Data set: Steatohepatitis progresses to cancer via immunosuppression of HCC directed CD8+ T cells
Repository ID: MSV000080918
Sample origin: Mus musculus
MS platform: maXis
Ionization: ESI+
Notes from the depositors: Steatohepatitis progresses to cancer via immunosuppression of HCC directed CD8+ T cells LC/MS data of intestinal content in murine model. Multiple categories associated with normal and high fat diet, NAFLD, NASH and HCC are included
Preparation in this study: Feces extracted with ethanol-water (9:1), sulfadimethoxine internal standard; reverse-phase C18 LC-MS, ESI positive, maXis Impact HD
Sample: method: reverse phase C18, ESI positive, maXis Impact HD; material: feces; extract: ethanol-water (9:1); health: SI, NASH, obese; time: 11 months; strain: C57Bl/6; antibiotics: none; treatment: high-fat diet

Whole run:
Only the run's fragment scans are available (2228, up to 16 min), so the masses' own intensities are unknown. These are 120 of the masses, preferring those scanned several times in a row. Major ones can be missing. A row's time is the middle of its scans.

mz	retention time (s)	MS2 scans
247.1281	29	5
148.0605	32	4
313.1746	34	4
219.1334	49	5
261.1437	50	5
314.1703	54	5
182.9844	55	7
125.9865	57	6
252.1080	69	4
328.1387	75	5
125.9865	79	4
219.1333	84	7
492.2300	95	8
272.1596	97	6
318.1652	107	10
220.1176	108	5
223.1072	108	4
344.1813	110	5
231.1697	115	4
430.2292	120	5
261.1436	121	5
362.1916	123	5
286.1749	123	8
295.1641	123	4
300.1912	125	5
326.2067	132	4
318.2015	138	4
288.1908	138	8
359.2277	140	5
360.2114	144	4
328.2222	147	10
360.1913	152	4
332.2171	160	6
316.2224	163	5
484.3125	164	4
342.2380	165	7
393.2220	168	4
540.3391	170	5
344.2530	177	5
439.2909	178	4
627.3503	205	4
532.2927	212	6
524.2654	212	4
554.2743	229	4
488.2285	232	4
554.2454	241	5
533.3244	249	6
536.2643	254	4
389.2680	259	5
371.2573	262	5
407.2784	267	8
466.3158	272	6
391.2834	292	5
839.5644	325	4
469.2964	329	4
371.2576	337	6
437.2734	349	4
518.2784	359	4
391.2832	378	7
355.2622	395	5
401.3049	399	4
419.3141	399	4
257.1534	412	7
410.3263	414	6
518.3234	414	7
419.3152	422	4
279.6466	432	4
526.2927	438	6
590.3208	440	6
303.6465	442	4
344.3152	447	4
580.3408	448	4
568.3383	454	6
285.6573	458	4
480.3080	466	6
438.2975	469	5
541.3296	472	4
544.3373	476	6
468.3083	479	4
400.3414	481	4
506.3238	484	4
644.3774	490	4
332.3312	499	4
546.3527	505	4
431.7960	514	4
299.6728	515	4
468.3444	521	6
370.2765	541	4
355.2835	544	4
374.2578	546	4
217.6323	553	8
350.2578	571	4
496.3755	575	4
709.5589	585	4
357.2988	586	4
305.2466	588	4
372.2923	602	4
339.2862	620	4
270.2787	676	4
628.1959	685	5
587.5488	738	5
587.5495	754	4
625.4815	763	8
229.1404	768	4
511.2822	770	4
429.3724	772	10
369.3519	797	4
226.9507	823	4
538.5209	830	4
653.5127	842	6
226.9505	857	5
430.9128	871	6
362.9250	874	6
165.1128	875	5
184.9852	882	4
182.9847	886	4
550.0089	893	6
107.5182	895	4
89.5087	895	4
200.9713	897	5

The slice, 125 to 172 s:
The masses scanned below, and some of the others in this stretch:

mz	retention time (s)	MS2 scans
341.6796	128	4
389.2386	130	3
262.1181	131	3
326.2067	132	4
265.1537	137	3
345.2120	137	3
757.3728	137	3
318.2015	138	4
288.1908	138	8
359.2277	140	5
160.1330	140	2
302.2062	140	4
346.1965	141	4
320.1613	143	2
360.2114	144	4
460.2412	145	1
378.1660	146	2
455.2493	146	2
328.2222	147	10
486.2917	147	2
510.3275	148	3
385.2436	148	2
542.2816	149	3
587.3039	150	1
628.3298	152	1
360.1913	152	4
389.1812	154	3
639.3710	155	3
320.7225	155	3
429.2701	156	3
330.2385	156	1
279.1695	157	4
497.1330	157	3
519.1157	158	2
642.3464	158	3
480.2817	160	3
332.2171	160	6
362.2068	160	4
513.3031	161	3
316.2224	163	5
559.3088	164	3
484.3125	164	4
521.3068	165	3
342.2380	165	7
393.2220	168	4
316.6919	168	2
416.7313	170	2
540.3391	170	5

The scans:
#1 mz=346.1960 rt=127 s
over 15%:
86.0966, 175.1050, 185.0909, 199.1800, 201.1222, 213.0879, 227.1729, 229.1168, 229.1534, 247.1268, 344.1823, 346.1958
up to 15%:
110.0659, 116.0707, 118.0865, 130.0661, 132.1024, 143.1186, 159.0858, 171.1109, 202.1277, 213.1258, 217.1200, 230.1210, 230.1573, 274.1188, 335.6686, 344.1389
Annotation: Ion formula probably C15H28N3O6+. A better scan would help confirm this.

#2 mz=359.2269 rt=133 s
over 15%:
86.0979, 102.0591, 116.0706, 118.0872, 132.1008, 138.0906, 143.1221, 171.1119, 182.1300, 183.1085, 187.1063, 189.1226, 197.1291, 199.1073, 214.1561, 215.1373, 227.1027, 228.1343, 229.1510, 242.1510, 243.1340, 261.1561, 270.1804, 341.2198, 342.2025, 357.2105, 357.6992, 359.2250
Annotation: Losses from the precursor: NH3 to 342.2025. Small ions: 116.0706 C5H10NO2+.

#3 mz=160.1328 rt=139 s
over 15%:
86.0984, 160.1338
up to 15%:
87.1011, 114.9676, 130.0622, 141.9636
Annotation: Composition C8H18NO2+; not identified further. A better scan would help confirm this.

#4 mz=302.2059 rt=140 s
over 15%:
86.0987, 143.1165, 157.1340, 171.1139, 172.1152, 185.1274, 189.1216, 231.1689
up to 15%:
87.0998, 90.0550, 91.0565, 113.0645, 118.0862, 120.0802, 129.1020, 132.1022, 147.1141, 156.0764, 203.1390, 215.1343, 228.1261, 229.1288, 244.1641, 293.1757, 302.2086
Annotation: Ion formula probably C14H28N3O4+. A better scan would help confirm this.

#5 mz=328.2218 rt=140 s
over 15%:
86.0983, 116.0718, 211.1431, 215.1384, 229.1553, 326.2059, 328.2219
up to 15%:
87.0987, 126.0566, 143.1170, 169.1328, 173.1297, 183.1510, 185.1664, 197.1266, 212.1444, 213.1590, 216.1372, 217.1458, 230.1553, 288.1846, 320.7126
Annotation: Composition C16H30N3O4+; not identified further. A better scan would help confirm this.

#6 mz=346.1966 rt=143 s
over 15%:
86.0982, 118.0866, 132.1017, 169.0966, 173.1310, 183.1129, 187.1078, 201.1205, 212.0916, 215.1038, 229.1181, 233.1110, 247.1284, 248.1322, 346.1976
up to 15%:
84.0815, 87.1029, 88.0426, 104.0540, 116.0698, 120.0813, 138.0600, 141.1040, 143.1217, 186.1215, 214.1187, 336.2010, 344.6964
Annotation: Likely formula C15H27N3O6 ([M+H]+, ion C15H28N3O6+). (p = 0.96).
Peaks:
84.0815 = C5H10N+
118.0866 = C5H12NO2+
120.0813 = C8H10N+
132.1017 = C6H14NO2+
169.0966 = C8H13N2O2+ loss of C7H15NO4
183.1129 = C9H15N2O2+ loss of C6H13NO4
187.1078 = C8H15N2O3+ loss of C7H13NO3
212.0916 = C10H14NO4+ loss of C5H14N2O2
214.1187 = C9H16N3O3+ loss of C6H12O3
215.1038 = C9H15N2O4+ loss of C6H13NO2
229.1181 = C10H17N2O4+ loss of C5H11NO2
247.1284 = C10H19N2O5+ loss of C5H9NO
346.1976 = precursor

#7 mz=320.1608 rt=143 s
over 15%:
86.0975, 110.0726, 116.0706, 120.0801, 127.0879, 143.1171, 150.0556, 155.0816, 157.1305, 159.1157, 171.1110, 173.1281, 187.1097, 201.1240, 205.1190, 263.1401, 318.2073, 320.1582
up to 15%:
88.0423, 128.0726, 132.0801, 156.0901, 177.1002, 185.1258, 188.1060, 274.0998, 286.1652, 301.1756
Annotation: Small ions: 155.0816 C7H11N2O2+, 116.0706 C5H10NO2+.

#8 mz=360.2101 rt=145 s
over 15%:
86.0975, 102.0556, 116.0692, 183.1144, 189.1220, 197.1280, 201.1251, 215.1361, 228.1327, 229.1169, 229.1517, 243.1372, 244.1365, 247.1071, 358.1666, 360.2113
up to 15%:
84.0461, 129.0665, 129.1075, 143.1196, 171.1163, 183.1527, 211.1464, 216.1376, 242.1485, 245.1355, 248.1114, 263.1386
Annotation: Small ions: 129.0665 C5H9N2O2+, 102.0556 C4H8NO2+.

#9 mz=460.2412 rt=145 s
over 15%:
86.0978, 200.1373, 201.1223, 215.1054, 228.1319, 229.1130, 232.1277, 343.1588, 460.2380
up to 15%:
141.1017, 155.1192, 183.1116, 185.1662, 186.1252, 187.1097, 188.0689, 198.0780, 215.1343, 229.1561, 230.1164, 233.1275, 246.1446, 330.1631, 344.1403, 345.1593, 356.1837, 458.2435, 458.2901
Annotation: No confident match or formula.

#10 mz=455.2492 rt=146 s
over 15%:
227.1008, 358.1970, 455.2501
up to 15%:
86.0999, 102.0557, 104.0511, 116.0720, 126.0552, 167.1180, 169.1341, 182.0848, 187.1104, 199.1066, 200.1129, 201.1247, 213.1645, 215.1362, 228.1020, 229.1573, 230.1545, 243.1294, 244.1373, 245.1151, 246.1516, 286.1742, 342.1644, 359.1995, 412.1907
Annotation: Ion formula probably C21H35N4O7+. (p = 0.59).
Peaks:
102.0557 = C4H8NO2+
126.0552 = C6H8NO2+
167.1180 = C9H15N2O+
169.1341 = C9H17N2O+
182.0848 = C12H10N2+•
187.1104 = C11H13N3+•
213.1645 = C16H21+
229.1573 = C14H19N3+•
230.1545 = C15H20NO+
243.1294 = C6H19N4O6+
358.1970 = C16H28N3O6+ loss of C5H7NO
455.2501 = precursor

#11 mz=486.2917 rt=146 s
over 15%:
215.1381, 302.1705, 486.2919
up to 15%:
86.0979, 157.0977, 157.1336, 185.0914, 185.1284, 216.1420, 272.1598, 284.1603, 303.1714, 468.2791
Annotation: Likely formula C22H39N5O7 ([M+H]+, ion C22H40N5O7+). (p = 0.99). Likely class: Polypeptides.
Peaks:
157.0977 = C7H13N2O2+
157.1336 = C8H17N2O+
185.1284 = C9H17N2O2+
284.1603 = C13H22N3O4+
302.1705 = C13H24N3O5+ loss of C9H16N2O2
486.2919 = precursor
Ranked candidates for C22H39N5O7 [M+H]+:
CC(C)CC(N)C(=O)NC(C)C(=O)NC(CO)C(=O)N1CCCC1C(=O)NC(C(=O)O)C(C)C (in silico) 0.09
CC(C)CC(NC(=O)C(C)N)C(=O)NC(CO)C(=O)N1CCCC1C(=O)NC(C(=O)O)C(C)C (in silico) 0.03
something else 0.88

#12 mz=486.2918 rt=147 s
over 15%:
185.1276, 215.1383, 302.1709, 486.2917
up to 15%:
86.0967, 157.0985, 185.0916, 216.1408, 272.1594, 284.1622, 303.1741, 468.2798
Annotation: Likely formula C22H39N5O7 ([M+H]+, ion C22H40N5O7+). (p = 0.98). Likely class: Polypeptides.
Peaks:
86.0967 = C5H12N+
185.0916 = C8H13N2O3+
302.1709 = C13H24N3O5+ loss of C9H16N2O2
486.2917 = precursor
Ranked candidates for C22H39N5O7 [M+H]+:
CC(C)CC(N)C(=O)NC(C)C(=O)NC(CO)C(=O)N1CCCC1C(=O)NC(C(=O)O)C(C)C (in silico) 0.09
CC(C)CC(NC(=O)C(C)N)C(=O)NC(CO)C(=O)N1CCCC1C(=O)NC(C(=O)O)C(C)C (in silico) 0.03
something else 0.88

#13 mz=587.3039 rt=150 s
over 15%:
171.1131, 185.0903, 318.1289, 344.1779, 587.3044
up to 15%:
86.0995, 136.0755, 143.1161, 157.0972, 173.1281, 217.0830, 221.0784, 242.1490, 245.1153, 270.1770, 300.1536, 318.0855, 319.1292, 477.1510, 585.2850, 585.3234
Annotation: Small ions: 171.1131 C8H15N2O2+, 157.0972 C7H13N2O2+.

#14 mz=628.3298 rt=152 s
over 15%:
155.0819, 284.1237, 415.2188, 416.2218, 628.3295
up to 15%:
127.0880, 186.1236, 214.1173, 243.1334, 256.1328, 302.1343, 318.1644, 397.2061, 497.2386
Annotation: Likely formula C27H45N7O10 ([M+H]+, ion C27H46N7O10+). (p = 0.99).
Peaks:
155.0819 = C7H11N2O2+
186.1236 = C8H16N3O2+
256.1328 = C16H18NO2+
284.1237 = C12H18N3O5+
302.1343 = C12H20N3O6+
415.2188 = C18H31N4O7+
628.3295 = precursor
Ranked candidates for C27H45N7O10 [M+H]+:
CCC(C)C(NC(=O)C(CCC(=O)O)NC(=O)CNC(=O)C1CCCN1C(=O)C(NC(=O)C(N)CC(N)=O)C(C)C)C(=O)O (in silico) 0.08
CC(C)CC(NC(=O)C(CCC(=O)O)NC(=O)CNC(=O)C1CCCN1C(=O)C(NC(=O)C(N)CC(N)=O)C(C)C)C(=O)O (in silico) 0.03
something else 0.89

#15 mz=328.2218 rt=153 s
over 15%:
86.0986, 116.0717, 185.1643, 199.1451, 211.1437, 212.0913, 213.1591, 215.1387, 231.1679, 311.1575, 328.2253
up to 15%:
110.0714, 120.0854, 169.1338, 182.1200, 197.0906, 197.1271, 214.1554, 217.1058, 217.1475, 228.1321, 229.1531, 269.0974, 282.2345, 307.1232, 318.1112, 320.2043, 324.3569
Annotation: Composition C16H30N3O4+; not identified further. (p = 0.91).
Peaks:
110.0714 = C5H8N3+
116.0717 = C5H10NO2+
169.1338 = C9H17N2O+ loss of C7H13NO3
185.1643 = C10H21N2O+ loss of C6H9NO3
199.1451 = C10H19N2O2+ loss of C6H11NO2
211.1437 = C11H19N2O2+ loss of C5H11NO2
212.0913 = C10H14NO4+ loss of C6H16N2
213.1591 = C11H21N2O2+ loss of C5H9NO2
214.1554 = C10H20N3O2+ loss of C6H10O2
215.1387 = C10H19N2O3+ loss of C6H11NO
328.2253 = precursor
Ranked candidates for C16H29N3O4 [M+H]+:
Ile-Val-Pro, CCC(C)C(N)C(=O)NC(C(=O)N1CCCC1C(=O)O)C(C)C 0.15
Val-Ile-Pro, CCC(C)C(NC(=O)C(N)C(C)C)C(=O)N1CCCC1C(=O)O 0.14
Leu-Val-Pro, CC(C)CC(N)C(=O)NC(C(=O)N1CCCC1C(=O)O)C(C)C 0.11
Val-Leu-Pro, CC(C)CC(NC(=O)C(N)C(C)C)C(=O)N1CCCC1C(=O)O 0.09
something else 0.51

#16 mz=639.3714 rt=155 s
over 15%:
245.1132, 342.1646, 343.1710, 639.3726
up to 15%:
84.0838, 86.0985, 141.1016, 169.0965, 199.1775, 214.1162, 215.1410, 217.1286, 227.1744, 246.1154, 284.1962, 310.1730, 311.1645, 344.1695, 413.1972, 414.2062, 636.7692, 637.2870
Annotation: Likely formula C30H50N6O9 ([M+H]+, ion C30H51N6O9+). (p = 0.93). Likely class: Polypeptides.
Peaks:
245.1132 = C10H17N2O5+
310.1730 = C10H24N5O6+
311.1645 = C20H23O3+
639.3726 = precursor

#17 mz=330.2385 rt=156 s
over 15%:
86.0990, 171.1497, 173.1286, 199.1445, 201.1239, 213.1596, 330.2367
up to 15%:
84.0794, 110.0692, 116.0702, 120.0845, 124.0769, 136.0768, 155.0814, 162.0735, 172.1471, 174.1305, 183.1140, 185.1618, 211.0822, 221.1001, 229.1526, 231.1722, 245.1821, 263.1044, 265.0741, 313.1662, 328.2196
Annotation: Likely formula C16H31N3O4 ([M+H]+, ion C16H32N3O4+). (p = 0.94).
Peaks:
116.0702 = C5H10NO2+
136.0768 = C8H10NO+
155.0814 = C7H11N2O2+ loss of C9H21NO2
171.1497 = C9H19N2O+ loss of C7H13NO3
173.1286 = C8H17N2O2+ loss of C8H15NO2
183.1140 = C9H15N2O2+ loss of C7H17NO2
199.1445 = C10H19N2O2+ loss of C6H13NO2
201.1239 = C9H17N2O3+ loss of C7H15NO
213.1596 = C11H21N2O2+ loss of C5H11NO2
330.2367 = precursor

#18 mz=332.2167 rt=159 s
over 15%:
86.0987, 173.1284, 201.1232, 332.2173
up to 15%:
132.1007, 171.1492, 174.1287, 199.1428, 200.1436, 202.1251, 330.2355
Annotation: Likely formula C15H29N3O5 ([M+H]+, ion C15H30N3O5+). (p = 0.96). Likely class: Carboxylic acids and derivatives.
Peaks:
171.1492 = C9H19N2O+ loss of C6H11NO4
173.1284 = C8H17N2O2+ loss of C7H13NO3
174.1287 = C12H16N+
201.1232 = C9H17N2O3+ loss of C6H13NO2
332.2173 = precursor
Ranked candidates for C15H29N3O5 [M+H]+:
Ser-Leu-Leu, CC(C)CC(NC(=O)C(CC(C)C)NC(=O)C(N)CO)C(=O)O 0.23
Ser-Leu-Ile, CCC(C)C(NC(=O)C(CC(C)C)NC(=O)C(N)CO)C(=O)O 0.09
Ser-Ile-Leu, CCC(C)C(NC(=O)C(N)CO)C(=O)NC(CC(C)C)C(=O)O 0.07
Ser-Ile-Ile, CCC(C)C(NC(=O)C(NC(=O)C(N)CO)C(C)CC)C(=O)O 0.05
something else 0.56

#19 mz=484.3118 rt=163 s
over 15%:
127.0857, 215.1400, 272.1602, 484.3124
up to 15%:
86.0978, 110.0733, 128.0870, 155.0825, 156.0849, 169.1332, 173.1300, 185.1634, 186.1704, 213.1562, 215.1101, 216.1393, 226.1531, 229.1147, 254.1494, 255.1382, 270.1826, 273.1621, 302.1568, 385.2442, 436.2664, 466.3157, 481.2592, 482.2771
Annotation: Likely formula C23H41N5O6 ([M+H]+, ion C23H42N5O6+). (p = 0.96). Likely class: Polypeptides.
Peaks:
155.0825 = C7H11N2O2+
169.1332 = C9H17N2O+
215.1400 = C10H19N2O3+
216.1393 = C14H18NO+
229.1147 = C5H17N4O6+
254.1494 = C12H20N3O3+
255.1382 = C17H19O2+
270.1826 = C13H24N3O3+
272.1602 = C12H22N3O4+
385.2442 = C18H33N4O5+ loss of C5H9NO
484.3124 = precursor
Ranked candidates for C23H41N5O6 [M+H]+:
CC(C)CC(NC(=O)C(N)C(C)C)C(=O)NCC(=O)N1CCCC1C(=O)NC(C(=O)O)C(C)C 0.21
CCC(C)C(NC(=O)C(N)C(C)C)C(=O)NCC(=O)N1CCCC1C(=O)NC(C(=O)O)C(C)C (in silico) 0.06
CCC(C)C(N)C(=O)NC(C(=O)NCC(=O)N1CCCC1C(=O)NC(C(=O)O)C(C)C)C(C)C (in silico) 0.03
something else 0.70

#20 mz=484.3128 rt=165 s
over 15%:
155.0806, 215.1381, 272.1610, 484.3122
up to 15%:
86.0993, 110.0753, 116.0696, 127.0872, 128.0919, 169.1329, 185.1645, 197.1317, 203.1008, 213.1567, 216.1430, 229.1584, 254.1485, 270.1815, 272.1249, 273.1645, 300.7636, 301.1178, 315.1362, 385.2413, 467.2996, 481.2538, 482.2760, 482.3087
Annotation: Likely formula C23H41N5O6 ([M+H]+, ion C23H42N5O6+). (p = 0.95). Likely class: Polypeptides.
Peaks:
127.0872 = C6H11N2O+
155.0806 = C5H9N5O+•
169.1329 = C9H17N2O+
185.1645 = C10H21N2O+
229.1584 = C16H21O+
270.1815 = C13H24N3O3+
272.1249 = C11H18N3O5+
272.1610 = C12H22N3O4+
484.3122 = precursor
Ranked candidates for C23H41N5O6 [M+H]+:
CC(C)CC(NC(=O)C(N)C(C)C)C(=O)NCC(=O)N1CCCC1C(=O)NC(C(=O)O)C(C)C 0.21
CCC(C)C(NC(=O)C(N)C(C)C)C(=O)NCC(=O)N1CCCC1C(=O)NC(C(=O)O)C(C)C (in silico) 0.06
CCC(C)C(N)C(=O)NC(C(=O)NCC(=O)N1CCCC1C(=O)NC(C(=O)O)C(C)C)C(C)C (in silico) 0.03
something else 0.70

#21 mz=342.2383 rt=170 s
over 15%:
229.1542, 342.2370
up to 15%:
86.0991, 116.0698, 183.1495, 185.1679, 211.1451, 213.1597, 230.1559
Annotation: Tentative: diprotin A (C17H31N3O4, [M+H]+), CCC(C)C(N)C(=O)N1CCCC1C(=O)NC(C(=O)O)C(C)CC, or a close isomer. Class: Carboxylic acids and derivatives.
Peaks:
183.1495 = C10H19N2O+ loss of C7H13NO3
211.1451 = C11H19N2O2+ loss of C6H13NO2
229.1542 = C11H21N2O3+ loss of C6H11NO
342.2370 = precursor

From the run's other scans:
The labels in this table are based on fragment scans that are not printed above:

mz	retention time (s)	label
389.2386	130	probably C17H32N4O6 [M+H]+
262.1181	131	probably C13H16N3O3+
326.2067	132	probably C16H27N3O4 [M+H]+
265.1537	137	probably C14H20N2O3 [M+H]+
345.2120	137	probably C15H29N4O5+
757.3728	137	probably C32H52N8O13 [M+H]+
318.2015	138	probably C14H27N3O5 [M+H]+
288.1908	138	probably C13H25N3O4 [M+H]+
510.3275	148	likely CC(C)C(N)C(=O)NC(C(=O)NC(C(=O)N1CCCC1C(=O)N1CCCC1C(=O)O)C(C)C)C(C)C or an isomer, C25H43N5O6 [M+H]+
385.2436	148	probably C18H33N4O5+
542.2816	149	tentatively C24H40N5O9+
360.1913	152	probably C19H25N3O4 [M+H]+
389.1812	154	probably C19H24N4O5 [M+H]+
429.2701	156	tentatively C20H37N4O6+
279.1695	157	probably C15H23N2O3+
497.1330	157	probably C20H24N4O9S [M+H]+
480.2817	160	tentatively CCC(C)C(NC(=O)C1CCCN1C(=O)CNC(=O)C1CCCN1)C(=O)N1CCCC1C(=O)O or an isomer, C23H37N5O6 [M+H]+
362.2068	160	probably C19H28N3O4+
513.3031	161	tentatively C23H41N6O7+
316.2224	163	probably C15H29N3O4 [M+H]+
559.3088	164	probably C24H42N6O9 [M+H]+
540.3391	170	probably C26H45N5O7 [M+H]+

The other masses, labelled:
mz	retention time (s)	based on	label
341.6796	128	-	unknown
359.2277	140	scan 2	unknown
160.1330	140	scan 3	probably C8H18NO2+
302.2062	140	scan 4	tentatively C14H28N3O4+
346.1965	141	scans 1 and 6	probably C15H27N3O6 [M+H]+
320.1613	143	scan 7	unknown
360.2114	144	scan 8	unknown
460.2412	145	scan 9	unknown
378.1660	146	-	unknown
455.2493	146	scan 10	tentatively C21H35N4O7+
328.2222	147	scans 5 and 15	probably C16H30N3O4+
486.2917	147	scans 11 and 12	probably C22H39N5O7 [M+H]+
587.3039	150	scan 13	unknown
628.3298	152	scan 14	probably C27H45N7O10 [M+H]+
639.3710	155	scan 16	probably C30H50N6O9 [M+H]+
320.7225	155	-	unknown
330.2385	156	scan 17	probably C16H31N3O4 [M+H]+
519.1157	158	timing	probably [M+Na]+ of the molecule that gives 497.1330 (C20H24N4O9S)
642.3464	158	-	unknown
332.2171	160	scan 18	probably C15H29N3O5 [M+H]+
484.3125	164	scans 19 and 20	probably C23H41N5O6 [M+H]+
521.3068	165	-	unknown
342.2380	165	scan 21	tentatively diprotin A or an isomer, C17H31N3O4 [M+H]+
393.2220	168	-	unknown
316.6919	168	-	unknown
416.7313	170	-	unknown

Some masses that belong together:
- At 157 s, 2 masses probably come from one molecule, C20H24N4O9S: 497.1330 [M+H]+ and 519.1157 [M+Na]+.